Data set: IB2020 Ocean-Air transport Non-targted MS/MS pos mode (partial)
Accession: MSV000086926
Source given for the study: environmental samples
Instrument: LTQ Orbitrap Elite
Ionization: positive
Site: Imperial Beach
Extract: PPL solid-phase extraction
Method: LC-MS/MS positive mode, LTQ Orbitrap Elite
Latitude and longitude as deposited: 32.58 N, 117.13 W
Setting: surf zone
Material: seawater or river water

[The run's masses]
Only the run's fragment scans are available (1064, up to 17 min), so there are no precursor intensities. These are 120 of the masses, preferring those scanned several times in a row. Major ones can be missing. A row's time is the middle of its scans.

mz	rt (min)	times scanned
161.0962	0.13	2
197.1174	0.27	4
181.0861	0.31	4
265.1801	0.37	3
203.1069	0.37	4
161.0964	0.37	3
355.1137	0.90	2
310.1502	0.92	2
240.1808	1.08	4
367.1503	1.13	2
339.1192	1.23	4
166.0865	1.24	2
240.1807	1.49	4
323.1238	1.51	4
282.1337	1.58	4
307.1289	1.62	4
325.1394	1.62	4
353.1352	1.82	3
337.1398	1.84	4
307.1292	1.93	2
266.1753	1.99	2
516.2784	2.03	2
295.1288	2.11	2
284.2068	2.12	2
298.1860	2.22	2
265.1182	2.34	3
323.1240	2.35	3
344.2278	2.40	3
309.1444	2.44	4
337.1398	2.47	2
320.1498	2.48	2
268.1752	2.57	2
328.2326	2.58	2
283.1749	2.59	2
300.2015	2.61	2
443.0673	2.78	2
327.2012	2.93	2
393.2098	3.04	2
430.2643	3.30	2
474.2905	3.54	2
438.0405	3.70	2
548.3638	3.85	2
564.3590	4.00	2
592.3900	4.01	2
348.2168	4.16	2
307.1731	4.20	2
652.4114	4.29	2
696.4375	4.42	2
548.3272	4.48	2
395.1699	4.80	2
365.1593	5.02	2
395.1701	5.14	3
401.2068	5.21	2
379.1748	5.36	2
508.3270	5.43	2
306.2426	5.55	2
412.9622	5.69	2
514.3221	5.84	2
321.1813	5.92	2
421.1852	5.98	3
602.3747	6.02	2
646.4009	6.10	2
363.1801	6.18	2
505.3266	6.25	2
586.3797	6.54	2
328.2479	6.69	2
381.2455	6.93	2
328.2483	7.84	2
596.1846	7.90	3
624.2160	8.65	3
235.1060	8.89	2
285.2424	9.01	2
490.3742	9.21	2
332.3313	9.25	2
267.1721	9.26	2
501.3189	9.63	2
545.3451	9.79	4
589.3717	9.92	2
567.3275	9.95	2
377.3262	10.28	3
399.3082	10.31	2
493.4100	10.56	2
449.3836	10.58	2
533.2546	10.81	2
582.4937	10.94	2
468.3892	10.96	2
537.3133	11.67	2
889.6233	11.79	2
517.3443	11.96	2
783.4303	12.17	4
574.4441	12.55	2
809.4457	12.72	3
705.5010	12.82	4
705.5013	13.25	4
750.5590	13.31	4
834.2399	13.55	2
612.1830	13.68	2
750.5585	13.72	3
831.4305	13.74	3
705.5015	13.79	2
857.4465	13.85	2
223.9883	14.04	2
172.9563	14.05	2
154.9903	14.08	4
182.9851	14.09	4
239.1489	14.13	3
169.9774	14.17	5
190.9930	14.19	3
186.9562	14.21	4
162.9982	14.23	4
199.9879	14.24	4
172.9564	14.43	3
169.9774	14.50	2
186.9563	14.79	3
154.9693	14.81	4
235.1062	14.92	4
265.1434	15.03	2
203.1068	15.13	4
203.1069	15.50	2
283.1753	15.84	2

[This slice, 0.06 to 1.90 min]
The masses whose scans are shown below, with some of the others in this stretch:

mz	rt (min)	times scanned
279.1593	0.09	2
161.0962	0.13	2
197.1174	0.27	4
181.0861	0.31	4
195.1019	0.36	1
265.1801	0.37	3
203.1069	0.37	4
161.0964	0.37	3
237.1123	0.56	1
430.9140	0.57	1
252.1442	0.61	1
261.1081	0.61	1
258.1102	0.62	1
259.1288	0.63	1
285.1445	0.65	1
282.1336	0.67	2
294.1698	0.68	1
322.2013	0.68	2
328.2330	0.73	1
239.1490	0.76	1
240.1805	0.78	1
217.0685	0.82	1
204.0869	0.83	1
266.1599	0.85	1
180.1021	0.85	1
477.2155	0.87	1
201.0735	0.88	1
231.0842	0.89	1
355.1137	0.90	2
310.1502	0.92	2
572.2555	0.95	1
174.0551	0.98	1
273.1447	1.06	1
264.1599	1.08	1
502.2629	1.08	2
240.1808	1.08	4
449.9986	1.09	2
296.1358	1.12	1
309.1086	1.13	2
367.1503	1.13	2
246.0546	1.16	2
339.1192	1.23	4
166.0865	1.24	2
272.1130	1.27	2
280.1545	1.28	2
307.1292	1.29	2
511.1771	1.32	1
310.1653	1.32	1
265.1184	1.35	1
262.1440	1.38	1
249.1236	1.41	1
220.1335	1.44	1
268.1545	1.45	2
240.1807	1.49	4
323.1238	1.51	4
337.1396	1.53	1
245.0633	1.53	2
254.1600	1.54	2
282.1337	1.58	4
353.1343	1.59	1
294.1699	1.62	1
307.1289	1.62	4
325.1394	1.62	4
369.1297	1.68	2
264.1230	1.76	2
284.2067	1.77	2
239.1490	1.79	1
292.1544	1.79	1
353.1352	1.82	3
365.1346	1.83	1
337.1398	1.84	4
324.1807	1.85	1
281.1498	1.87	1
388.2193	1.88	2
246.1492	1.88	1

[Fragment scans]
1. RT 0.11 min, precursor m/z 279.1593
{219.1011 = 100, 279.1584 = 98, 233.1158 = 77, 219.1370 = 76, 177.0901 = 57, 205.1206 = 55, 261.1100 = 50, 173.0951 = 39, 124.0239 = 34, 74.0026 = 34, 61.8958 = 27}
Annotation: The ion is C16H23O4+.
Candidates for C16H22O4 [M+H]+, with the chance of each: CC(C)c1cc2c(cc1CCCC(=O)O)OCCCO2, p=8%; CCc1c2c(c(OC)c(OC)c1OC)C=CC(C)(C)O2 (in silico), p=4%; other, p=88%
Peak formulas, by exact mass: 173.0951 C12H13O+; 177.0901 C11H13O2+; 205.1206 C13H17O2+ (C3H6O2 lost); 219.1011 C13H15O3+ (C3H8O lost); 219.1370 C14H19O2+ (C2H4O2 lost); 233.1158 C14H17O3+ (C2H6O lost); 279.1584 C16H23O4+ precursor

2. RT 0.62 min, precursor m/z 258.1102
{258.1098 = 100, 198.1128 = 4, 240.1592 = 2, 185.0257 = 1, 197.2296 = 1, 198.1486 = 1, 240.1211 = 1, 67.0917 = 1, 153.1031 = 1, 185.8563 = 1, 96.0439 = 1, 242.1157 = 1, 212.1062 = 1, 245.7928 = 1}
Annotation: The ion is C8H21NO6P+. A better scan would help confirm this.

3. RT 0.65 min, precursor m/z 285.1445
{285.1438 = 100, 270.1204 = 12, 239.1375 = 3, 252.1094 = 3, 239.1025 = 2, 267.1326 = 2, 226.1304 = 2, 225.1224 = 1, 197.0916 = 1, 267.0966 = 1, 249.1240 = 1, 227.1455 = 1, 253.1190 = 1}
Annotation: Tentatively Palythene, CC=CNC1=C(OC)C(=NCC(=O)O)CC(O)(CO)C1 (C13H20N2O5, [M+H]+). Class: Carboxylic acids and derivatives.
Candidates for C13H20N2O5 [M+H]+, with the chance of each: Palythene, CC=CNC1=C(OC)C(=NCC(=O)O)CC(O)(CO)C1, p=61%; CC=C(NC1=C(OC)C(=NC)CC(O)(CO)C1)C(=O)O (in silico), p=4%; COC1=C(NCC(=O)O)CCCCCC1=NCC(=O)O, p=3%; other, p=32%
Peak formulas, by exact mass: 197.0916 C9H13N2O3+ (C4H8O2 lost); 225.1224 C11H17N2O3+ (C2H4O2 lost); 226.1304 C11H18N2O3+•; 239.1025 C11H15N2O4+ (C2H6O lost); 239.1375 C12H19N2O3+ (CH2O2 lost); 252.1094 C12H16N2O4+•; 267.1326 C13H19N2O4+ (H2O lost); 270.1204 C12H18N2O5+•; 285.1438 C13H21N2O5+ precursor

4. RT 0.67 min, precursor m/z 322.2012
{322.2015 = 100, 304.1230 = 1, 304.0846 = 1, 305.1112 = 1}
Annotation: Ion formula probably C18H28NO4+.

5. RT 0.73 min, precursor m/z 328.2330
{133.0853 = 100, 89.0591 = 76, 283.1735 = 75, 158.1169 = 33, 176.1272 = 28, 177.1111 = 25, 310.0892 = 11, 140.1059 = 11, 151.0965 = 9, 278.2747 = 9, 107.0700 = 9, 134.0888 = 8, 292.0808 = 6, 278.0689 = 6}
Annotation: Ion formula probably C14H34NO7+.
Peak formulas, by exact mass: 89.0591 C4H9O2+; 107.0700 C4H11O3+; 133.0853 C6H13O3+; 151.0965 C6H15O4+; 158.1169 C8H16NO2+; 176.1272 C8H18NO3+; 177.1111 C8H17O4+; 283.1735 C12H27O7+ (C2H7N lost)

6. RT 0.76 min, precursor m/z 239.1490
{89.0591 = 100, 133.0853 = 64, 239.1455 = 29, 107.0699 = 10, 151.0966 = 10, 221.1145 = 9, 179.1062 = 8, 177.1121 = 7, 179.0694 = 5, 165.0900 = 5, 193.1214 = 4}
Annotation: Likely pentaethylene glycol, OCCOCCOCCOCCOCCO or a close isomer (C10H22O6, [M+H]+).
Candidates for C10H22O6 [M+H]+, with the chance of each: pentaethylene glycol, OCCOCCOCCOCCOCCO, p=49%; other, p=51%
Peak formulas, by exact mass: 89.0591 C4H9O2+; 107.0699 C4H11O3+; 133.0853 C6H13O3+; 151.0966 C6H15O4+ (C4H8O2 lost); 177.1121 C8H17O4+ (C2H6O2 lost); 239.1455 C10H23O6+ precursor

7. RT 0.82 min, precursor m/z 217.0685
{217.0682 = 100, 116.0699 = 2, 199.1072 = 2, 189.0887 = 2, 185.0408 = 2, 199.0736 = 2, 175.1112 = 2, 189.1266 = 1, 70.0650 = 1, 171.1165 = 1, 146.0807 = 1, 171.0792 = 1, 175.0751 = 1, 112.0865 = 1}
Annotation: Losses from the precursor: CH4O to 185.0408. Small ions: 70.0650 C4H8N+. Possible markers: 70.0650 (proline immonium).

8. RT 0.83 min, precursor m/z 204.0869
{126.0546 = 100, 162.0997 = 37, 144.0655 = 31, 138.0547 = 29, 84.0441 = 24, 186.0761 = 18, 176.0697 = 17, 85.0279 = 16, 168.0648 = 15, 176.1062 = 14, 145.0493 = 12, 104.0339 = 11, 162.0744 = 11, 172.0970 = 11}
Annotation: Losses from the precursor: H2O to 186.0761, 2 H2O to 168.0648, C2H4O2 to 144.0655. Small ions: 145.0493 C6H9O4+, 138.0547 C7H8NO2+, 126.0546 C6H8NO2+, 104.0339 C3H6NO3+, 85.0279 C4H5O2+, 84.0441 C4H6NO+. Possible markers: 84.0441 (glutamate or glutamine fragment).

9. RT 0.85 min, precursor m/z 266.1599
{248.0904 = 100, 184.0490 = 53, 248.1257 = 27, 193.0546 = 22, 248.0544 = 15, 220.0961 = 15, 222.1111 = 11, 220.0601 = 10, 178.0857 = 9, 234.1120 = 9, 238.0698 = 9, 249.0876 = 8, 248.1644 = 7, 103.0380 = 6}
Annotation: Ion formula probably C11H24NO6+. The call may need more than this one scan.

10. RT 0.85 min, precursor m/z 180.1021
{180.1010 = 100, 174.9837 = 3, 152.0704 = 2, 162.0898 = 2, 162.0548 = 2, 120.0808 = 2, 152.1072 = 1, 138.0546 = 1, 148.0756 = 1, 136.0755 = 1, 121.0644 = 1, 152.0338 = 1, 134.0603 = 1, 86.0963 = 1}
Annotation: Ion formula probably C10H14NO2+.
Candidates for C10H13NO2 [M+H]+, with the chance of each: 7-methoxy-1,2,3,4-tetrahydroquinolin-6-ol, COc1cc2c(cc1O)CCCN2, p=13%; 1-methyl-6,7,8,8a-tetrahydro-5H-quinoline-2,3-dione, CN1C(=O)C(=O)C=C2CCCCC21, p=3%; 6-methoxy-1,2,3,4-tetrahydroquinolin-5-ol, COc1ccc2c(c1O)CCCN2, p=3%; other, p=81%
Peak formulas, by exact mass: 120.0808 C8H10N+ (C2H4O2 lost); 121.0644 C8H9O+ (C2H5NO lost); 134.0603 C8H8NO+ (C2H6O lost); 136.0755 C8H10NO+ (C2H4O lost); 138.0546 C7H8NO2+ (C3H6 lost); 148.0756 C9H10NO+ (CH4O lost); 152.0704 C8H10NO2+ (C2H4 lost); 152.1072 C9H14NO+ (CO lost); 162.0898 C10H12NO+ (H2O lost); 180.1010 C10H14NO2+ precursor

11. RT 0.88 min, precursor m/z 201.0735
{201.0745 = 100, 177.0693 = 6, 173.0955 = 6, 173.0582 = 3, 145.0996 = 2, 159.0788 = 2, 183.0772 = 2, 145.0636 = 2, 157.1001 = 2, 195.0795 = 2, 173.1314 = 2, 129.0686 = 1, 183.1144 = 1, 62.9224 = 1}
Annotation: Unknown.

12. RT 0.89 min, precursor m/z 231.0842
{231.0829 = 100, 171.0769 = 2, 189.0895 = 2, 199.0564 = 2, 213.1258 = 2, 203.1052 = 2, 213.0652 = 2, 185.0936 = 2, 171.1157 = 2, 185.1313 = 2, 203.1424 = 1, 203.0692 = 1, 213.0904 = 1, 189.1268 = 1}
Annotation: Losses from the precursor: CH4O to 199.0564. Small ions: 171.1157 C13H15+.

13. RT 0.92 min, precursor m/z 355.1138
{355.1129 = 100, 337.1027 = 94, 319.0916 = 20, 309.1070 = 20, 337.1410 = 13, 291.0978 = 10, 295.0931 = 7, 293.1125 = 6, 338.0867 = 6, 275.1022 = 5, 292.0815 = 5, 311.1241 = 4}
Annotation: C15H19N2O8+; most likely C15H18N2O8 as [M+H]+. No structure assigned.
Candidates for C15H18N2O8 [M+H]+, with the chance of each: O=C(O)CCCC(NC=CC1=CC(C(=O)O)=NC(C(=O)O)C1)C(=O)O (in silico), p=8%; Nc1c(CC(=O)O)c(N)c(CC(=O)O)c(CC(=O)O)c1CCC(=O)O, p=4%; Nc1c(CCC(=O)O)c(CC(=O)O)c(N)c(CC(=O)O)c1CC(=O)O, p=3%; other, p=85%
Peak formulas, by exact mass: 275.1022 C14H15N2O4+ (CH4O4 lost); 293.1125 C14H17N2O5+ (CH2O3 lost); 309.1070 C14H17N2O6+ (CH2O2 lost); 319.0916 C15H15N2O6+ (2 H2O lost); 337.1027 C15H17N2O7+ (H2O lost); 338.0867 C15H16NO8+ (NH3 lost); 355.1129 C15H19N2O8+ precursor

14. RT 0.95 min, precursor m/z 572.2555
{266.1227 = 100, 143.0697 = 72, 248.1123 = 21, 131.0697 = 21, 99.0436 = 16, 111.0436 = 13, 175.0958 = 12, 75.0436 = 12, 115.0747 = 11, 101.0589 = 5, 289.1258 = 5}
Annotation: Ion formula probably C23H42NO15+.
Peak formulas, by exact mass: 75.0436 C3H7O2+; 99.0436 C5H7O2+; 101.0589 C5H9O2+; 111.0436 C6H7O2+; 115.0747 C6H11O2+; 131.0697 C6H11O3+; 143.0697 C7H11O3+; 175.0958 C8H15O4+; 248.1123 C10H18NO6+; 266.1227 C10H20NO7+

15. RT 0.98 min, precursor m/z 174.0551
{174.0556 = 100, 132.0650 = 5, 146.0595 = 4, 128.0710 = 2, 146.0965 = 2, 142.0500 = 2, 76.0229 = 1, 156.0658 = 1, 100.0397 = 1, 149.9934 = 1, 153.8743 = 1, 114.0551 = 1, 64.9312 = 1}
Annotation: Ion formula probably C10H8NO2+.

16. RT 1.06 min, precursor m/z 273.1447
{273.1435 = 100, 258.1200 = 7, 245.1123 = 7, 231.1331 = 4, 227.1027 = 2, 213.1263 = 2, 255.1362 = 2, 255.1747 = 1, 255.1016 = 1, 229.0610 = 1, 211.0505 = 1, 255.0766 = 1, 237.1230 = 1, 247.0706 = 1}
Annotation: Losses from the precursor: C2H4 to 245.1123, 2 H2O to 237.1230, C2H2O to 231.1331, C2H6O to 227.1027. Tentative formulas, best first: C12H21N2O5+, score 0.74. If right, neutral C12H20N2O5, [M+H]+. Under C12H21N2O5+: peaks explained: 245.1123 C10H17N2O5+, 237.1230 C12H17N2O3+, 231.1331 C10H19N2O4+, 227.1027 C10H15N2O4+.

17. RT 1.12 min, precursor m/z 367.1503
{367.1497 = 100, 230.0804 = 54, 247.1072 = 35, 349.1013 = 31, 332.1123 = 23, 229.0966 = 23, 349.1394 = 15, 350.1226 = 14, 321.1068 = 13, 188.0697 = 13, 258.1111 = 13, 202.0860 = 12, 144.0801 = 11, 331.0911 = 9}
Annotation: Tentatively Tryptophan 2-C-mannoside, NC(Cc1c(C2OC(CO)C(O)C(O)C2O)[nH]c2ccccc12)C(=O)O (C17H22N2O7, [M+H]+).
Candidates for C17H22N2O7 [M+H]+, with the chance of each: Tryptophan 2-C-mannoside, NC(Cc1c(C2OC(CO)C(O)C(O)C2O)[nH]c2ccccc12)C(=O)O, p=60%; O=C(O)C1Cc2c([nH]c3ccccc23)C(C(O)C(O)C(O)C(O)CO)N1, p=10%; 1-beta-D-Glucopyranosyl-L-tryptophan, NC(Cc1cn(C2OC(CO)C(O)C(O)C2O)c2ccccc12)C(=O)O, p=6%; other, p=24%
Peak formulas, by exact mass: 144.0801 C10H10N+; 188.0697 C11H10NO2+; 202.0860 C12H12NO2+; 229.0966 C13H13N2O2+; 230.0804 C13H12NO3+; 247.1072 C13H15N2O3+; 258.1111 C15H16NO3+; 321.1068 C15H17N2O6+ (C2H6O lost); 332.1123 C17H18NO6+ (H2O + NH3 lost); 350.1226 C17H20NO7+ (NH3 lost); 367.1497 C17H23N2O7+ precursor

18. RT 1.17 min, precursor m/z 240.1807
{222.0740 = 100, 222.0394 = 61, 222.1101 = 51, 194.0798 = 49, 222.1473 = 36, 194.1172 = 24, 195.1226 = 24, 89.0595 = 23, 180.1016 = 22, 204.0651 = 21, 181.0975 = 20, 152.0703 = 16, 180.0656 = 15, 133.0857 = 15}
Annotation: The ion is C10H26NO5+. A better scan would help confirm this.

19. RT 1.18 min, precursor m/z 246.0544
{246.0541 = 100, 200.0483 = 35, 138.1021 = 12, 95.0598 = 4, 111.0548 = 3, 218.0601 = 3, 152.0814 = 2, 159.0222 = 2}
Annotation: Losses from the precursor: CH2O2 to 200.0483. Tentative formulas, best first: C8H12N3O4S+, score 0.97. If right, neutral C8H11N3O4S, [M+H]+. Under C8H12N3O4S+: assigned ions: 200.0483 C7H10N3O2S+, 159.0222 C5H7N2O2S+, 152.0814 C7H10N3O+, 138.1021 C7H12N3+, 111.0548 C5H7N2O+, 95.0598 C5H7N2+.

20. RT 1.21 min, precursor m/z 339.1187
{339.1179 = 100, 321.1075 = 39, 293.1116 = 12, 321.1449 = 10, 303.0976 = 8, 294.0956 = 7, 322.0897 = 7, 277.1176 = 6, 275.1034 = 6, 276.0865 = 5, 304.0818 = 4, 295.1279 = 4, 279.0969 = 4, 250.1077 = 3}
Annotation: C15H19N2O7+; most likely C15H18N2O7 as [M+H]+. No structure assigned.
Peak formulas, by exact mass: 276.0865 C14H14NO5+ (CH5NO2 lost); 277.1176 C14H17N2O4+ (CH2O3 lost); 279.0969 C13H15N2O5+ (C2H4O2 lost); 293.1116 C14H17N2O5+ (CH2O2 lost); 294.0956 C14H16NO6+ (CH3NO lost); 295.1279 C14H19N2O5+ (CO2 lost); 321.1075 C15H17N2O6+ (H2O lost); 322.0897 C15H16NO7+ (NH3 lost); 339.1179 C15H19N2O7+ precursor

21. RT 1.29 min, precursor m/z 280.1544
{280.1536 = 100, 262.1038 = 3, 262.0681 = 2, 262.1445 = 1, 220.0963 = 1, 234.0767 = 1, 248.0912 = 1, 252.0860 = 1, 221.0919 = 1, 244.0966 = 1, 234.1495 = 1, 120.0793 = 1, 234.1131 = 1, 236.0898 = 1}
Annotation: Ion formula probably C15H22NO4+. A better scan would help confirm this.

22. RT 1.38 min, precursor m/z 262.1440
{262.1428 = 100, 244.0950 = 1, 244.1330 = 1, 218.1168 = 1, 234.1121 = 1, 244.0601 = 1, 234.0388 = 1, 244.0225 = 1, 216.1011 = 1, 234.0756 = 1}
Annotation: Ion formula probably C15H20NO3+. A better scan would help confirm this.

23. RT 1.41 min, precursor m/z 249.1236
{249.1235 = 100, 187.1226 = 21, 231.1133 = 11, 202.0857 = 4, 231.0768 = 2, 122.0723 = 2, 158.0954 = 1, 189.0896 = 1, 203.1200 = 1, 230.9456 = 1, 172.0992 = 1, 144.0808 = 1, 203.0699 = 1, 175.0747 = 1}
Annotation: C13H17N2O3+; most likely C13H16N2O3 as [M+H]+. No structure assigned.
Peak formulas, by exact mass: 144.0808 C10H10N+; 158.0954 C11H12N+ (C2H5NO3 lost); 175.0747 C11H11O2+ (C2H6N2O lost); 187.1226 C12H15N2+ (CH2O3 lost); 189.0896 C12H13O2+ (CH4N2O lost); 202.0857 C12H12NO2+ (CH5NO lost); 203.0699 C12H11O3+ (CH6N2 lost); 249.1235 C13H17N2O3+ precursor

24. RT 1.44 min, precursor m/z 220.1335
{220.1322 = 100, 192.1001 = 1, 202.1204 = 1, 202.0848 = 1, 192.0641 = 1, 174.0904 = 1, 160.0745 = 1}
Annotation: C13H18NO2+; most likely C13H17NO2 as [M+H]+. No structure assigned.

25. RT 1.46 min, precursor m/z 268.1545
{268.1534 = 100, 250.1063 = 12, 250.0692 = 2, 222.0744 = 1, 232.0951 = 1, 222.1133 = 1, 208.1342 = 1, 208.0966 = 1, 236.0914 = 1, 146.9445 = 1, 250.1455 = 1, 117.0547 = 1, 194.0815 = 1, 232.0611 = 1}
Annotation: The ion is C14H22NO4+. Another ion of the same compound would help confirm this.

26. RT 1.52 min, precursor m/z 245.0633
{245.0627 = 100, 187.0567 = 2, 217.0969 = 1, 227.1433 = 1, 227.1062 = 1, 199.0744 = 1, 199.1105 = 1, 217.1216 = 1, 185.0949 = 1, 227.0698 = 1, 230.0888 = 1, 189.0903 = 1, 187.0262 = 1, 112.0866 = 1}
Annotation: Ion formula probably C8H14NaO7+.

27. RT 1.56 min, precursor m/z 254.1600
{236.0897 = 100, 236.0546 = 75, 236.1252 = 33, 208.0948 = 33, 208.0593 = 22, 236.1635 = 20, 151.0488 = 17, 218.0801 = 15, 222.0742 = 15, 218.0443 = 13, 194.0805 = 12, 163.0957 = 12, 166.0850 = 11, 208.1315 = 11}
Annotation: The ion is C10H24NO6+. A better scan would help confirm this.

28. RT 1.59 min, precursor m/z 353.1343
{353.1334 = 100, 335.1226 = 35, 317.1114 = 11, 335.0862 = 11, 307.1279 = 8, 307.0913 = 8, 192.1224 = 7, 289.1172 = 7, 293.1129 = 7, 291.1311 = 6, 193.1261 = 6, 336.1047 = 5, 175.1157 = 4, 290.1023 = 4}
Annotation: Ion formula probably C16H21N2O7+. A better scan would help confirm this.
Peak formulas, by exact mass: 289.1172 C15H17N2O4+ (CH2O2 + H2O lost); 293.1129 C14H17N2O5+ (C2H4O2 lost); 307.0913 C14H15N2O6+ (C2H6O lost); 307.1279 C15H19N2O5+ (CH2O2 lost); 317.1114 C16H17N2O5+ (2 H2O lost); 335.1226 C16H19N2O6+ (H2O lost); 353.1334 C16H21N2O7+ precursor

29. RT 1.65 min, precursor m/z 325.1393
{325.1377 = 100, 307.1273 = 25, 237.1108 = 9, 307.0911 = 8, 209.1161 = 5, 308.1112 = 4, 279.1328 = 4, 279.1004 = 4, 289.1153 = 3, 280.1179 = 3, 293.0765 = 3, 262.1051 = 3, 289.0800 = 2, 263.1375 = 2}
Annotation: C15H21N2O6+; most likely C15H20N2O6 as [M+H]+. No structure assigned.
Peak formulas, by exact mass: 209.1161 C12H17O3+; 237.1108 C13H17O4+ (C2H4N2O2 lost); 263.1375 C14H19N2O3+ (CH2O3 lost); 279.1328 C14H19N2O4+ (CH2O2 lost); 307.1273 C15H19N2O5+ (H2O lost); 308.1112 C15H18NO6+ (NH3 lost); 325.1377 C15H21N2O6+ precursor

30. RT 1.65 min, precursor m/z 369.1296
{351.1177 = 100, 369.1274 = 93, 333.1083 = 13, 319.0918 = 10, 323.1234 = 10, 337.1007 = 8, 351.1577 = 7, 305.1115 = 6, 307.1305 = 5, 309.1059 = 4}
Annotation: C16H21N2O8+; most likely C16H20N2O8 as [M+H]+. No structure assigned.
Peak formulas, by exact mass: 305.1115 C15H17N2O5+ (CH2O2 + H2O lost); 309.1059 C14H17N2O6+ (C2H4O2 lost); 319.0918 C15H15N2O6+; 323.1234 C15H19N2O6+ (CH2O2 lost); 337.1007 C15H17N2O7+ (CH4O lost); 351.1177 C16H19N2O7+ (H2O lost); 369.1274 C16H21N2O8+ precursor

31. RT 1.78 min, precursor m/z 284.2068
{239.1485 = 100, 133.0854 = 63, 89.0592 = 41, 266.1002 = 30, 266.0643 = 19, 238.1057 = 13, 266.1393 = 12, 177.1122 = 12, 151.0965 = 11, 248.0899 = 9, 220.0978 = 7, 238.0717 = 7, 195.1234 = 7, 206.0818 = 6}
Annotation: Ion formula probably C12H30NO6+.
Peak formulas, by exact mass: 89.0592 C4H9O2+; 133.0854 C6H13O3+; 151.0965 C6H15O4+; 239.1485 C10H23O6+ (C2H7N lost)

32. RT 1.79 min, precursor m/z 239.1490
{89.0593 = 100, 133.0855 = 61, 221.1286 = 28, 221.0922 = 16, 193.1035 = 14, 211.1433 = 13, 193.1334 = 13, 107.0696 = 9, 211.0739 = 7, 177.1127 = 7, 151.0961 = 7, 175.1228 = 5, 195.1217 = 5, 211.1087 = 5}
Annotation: Likely pentaethylene glycol, OCCOCCOCCOCCOCCO (C10H22O6, [M+H]+).
Candidates for C10H22O6 [M+H]+, with the chance of each: pentaethylene glycol, OCCOCCOCCOCCOCCO, p=75%; other, p=25%
Peak formulas, by exact mass: 89.0593 C4H9O2+; 107.0696 C4H11O3+; 133.0855 C6H13O3+; 151.0961 C6H15O4+ (C4H8O2 lost); 195.1217 C8H19O5+ (C2H4O lost)

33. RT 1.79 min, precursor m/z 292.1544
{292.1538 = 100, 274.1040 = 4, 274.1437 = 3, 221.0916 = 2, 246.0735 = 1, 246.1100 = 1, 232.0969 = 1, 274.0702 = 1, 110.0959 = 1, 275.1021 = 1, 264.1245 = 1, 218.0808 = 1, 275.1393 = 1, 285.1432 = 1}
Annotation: Ion formula probably C16H22NO4+.

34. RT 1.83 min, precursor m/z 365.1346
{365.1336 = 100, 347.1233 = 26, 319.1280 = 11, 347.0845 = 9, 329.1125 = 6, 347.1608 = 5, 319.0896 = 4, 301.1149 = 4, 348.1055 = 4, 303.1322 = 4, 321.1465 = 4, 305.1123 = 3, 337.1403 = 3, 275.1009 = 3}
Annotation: Losses from the precursor: NH3 to 348.1055, H2O to 347.1233, 2 H2O to 329.1125, CH2O2 to 319.1280.

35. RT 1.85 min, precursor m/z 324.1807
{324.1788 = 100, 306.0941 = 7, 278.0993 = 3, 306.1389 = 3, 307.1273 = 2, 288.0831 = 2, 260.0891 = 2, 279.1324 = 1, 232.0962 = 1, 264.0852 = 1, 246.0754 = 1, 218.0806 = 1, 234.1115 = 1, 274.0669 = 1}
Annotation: Ion formula probably C17H26NO5+. The call may need more than this one scan.

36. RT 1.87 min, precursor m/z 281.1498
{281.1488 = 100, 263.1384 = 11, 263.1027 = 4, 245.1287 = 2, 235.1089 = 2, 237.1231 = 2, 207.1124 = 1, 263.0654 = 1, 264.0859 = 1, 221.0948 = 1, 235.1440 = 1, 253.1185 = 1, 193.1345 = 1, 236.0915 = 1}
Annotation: The ion is C14H21N2O4+. A better scan would help confirm this.
Peak formulas, by exact mass: 207.1124 C11H15N2O2+ (C3H6O2 lost); 235.1440 C13H19N2O2+ (CH2O2 lost); 236.0915 C12H14NO4+ (C2H7N lost); 237.1231 C12H17N2O3+ (C2H4O lost); 263.1384 C14H19N2O3+ (H2O lost); 281.1488 C14H21N2O4+ precursor

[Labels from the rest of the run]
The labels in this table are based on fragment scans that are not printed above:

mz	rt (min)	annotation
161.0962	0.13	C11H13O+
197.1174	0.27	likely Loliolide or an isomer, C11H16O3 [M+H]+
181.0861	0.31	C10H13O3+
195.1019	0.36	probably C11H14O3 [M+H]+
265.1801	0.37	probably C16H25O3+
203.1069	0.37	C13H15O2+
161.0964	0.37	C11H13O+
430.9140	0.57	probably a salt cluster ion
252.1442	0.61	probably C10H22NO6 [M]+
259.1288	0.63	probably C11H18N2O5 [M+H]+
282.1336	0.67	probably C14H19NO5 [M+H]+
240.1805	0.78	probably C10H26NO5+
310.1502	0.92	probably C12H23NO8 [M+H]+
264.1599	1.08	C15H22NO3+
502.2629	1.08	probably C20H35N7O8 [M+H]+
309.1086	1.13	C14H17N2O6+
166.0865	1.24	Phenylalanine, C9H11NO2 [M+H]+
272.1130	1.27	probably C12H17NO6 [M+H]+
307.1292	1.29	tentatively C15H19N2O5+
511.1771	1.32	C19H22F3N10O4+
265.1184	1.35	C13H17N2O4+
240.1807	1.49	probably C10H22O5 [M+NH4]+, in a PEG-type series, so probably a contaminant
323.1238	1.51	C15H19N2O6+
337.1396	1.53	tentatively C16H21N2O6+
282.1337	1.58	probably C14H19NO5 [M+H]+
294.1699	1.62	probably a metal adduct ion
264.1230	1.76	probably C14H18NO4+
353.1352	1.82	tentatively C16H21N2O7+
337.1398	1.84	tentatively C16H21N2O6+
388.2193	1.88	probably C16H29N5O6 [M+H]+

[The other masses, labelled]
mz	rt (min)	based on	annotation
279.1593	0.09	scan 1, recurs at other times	C16H23O4+ (perhaps background, or a peak's tail)
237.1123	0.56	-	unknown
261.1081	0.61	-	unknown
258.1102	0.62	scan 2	probably C8H21NO6P+
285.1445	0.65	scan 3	tentatively Palythene, C13H20N2O5 [M+H]+
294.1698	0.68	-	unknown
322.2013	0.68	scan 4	tentatively C18H28NO4+
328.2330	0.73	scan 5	tentatively C14H34NO7+
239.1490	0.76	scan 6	likely pentaethylene glycol or an isomer, C10H22O6 [M+H]+, usually a lab contaminant
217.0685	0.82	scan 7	unknown
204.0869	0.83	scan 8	unknown
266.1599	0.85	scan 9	tentatively C11H24NO6+
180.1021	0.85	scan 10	tentatively C10H14NO2+
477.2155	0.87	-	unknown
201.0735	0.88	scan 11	unknown
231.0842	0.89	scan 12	unknown
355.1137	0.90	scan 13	probably C15H18N2O8 [M+H]+
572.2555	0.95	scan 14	tentatively C23H42NO15+
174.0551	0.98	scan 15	tentatively C10H8NO2+
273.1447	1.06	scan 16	unknown
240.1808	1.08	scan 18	probably C10H26NO5+
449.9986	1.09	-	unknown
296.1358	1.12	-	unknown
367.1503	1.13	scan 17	tentatively Tryptophan 2-C-mannoside, C17H22N2O7 [M+H]+
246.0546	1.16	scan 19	unknown
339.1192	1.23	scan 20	probably C15H18N2O7 [M+H]+
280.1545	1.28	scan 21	tentatively C15H22NO4+
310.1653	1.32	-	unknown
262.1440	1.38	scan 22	tentatively C15H20NO3+
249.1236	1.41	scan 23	probably C13H16N2O3 [M+H]+
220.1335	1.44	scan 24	probably C13H17NO2 [M+H]+
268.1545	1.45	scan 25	probably C14H22NO4+
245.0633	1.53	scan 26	tentatively C8H14NaO7+
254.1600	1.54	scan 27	probably C10H24NO6+
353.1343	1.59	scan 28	tentatively C16H21N2O7+
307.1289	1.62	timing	probably [M+H-H2O]+ of the molecule that gives 325.1394 (C15H20N2O6)
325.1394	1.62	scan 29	probably C15H20N2O6 [M+H]+
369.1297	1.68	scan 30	probably C16H20N2O8 [M+H]+
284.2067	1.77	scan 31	tentatively C12H30NO6+, in a PEG-type series, so probably a contaminant
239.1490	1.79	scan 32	likely pentaethylene glycol, C10H22O6 [M+H]+, usually a lab contaminant
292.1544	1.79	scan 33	tentatively C16H22NO4+
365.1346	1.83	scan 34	unknown
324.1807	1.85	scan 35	tentatively C17H26NO5+
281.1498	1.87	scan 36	probably C14H21N2O4+
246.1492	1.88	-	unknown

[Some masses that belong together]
- At 1.62 min, 2 masses probably come from one molecule, C15H20N2O6: 325.1394 [M+H]+ and 307.1289 [M+H-H2O]+.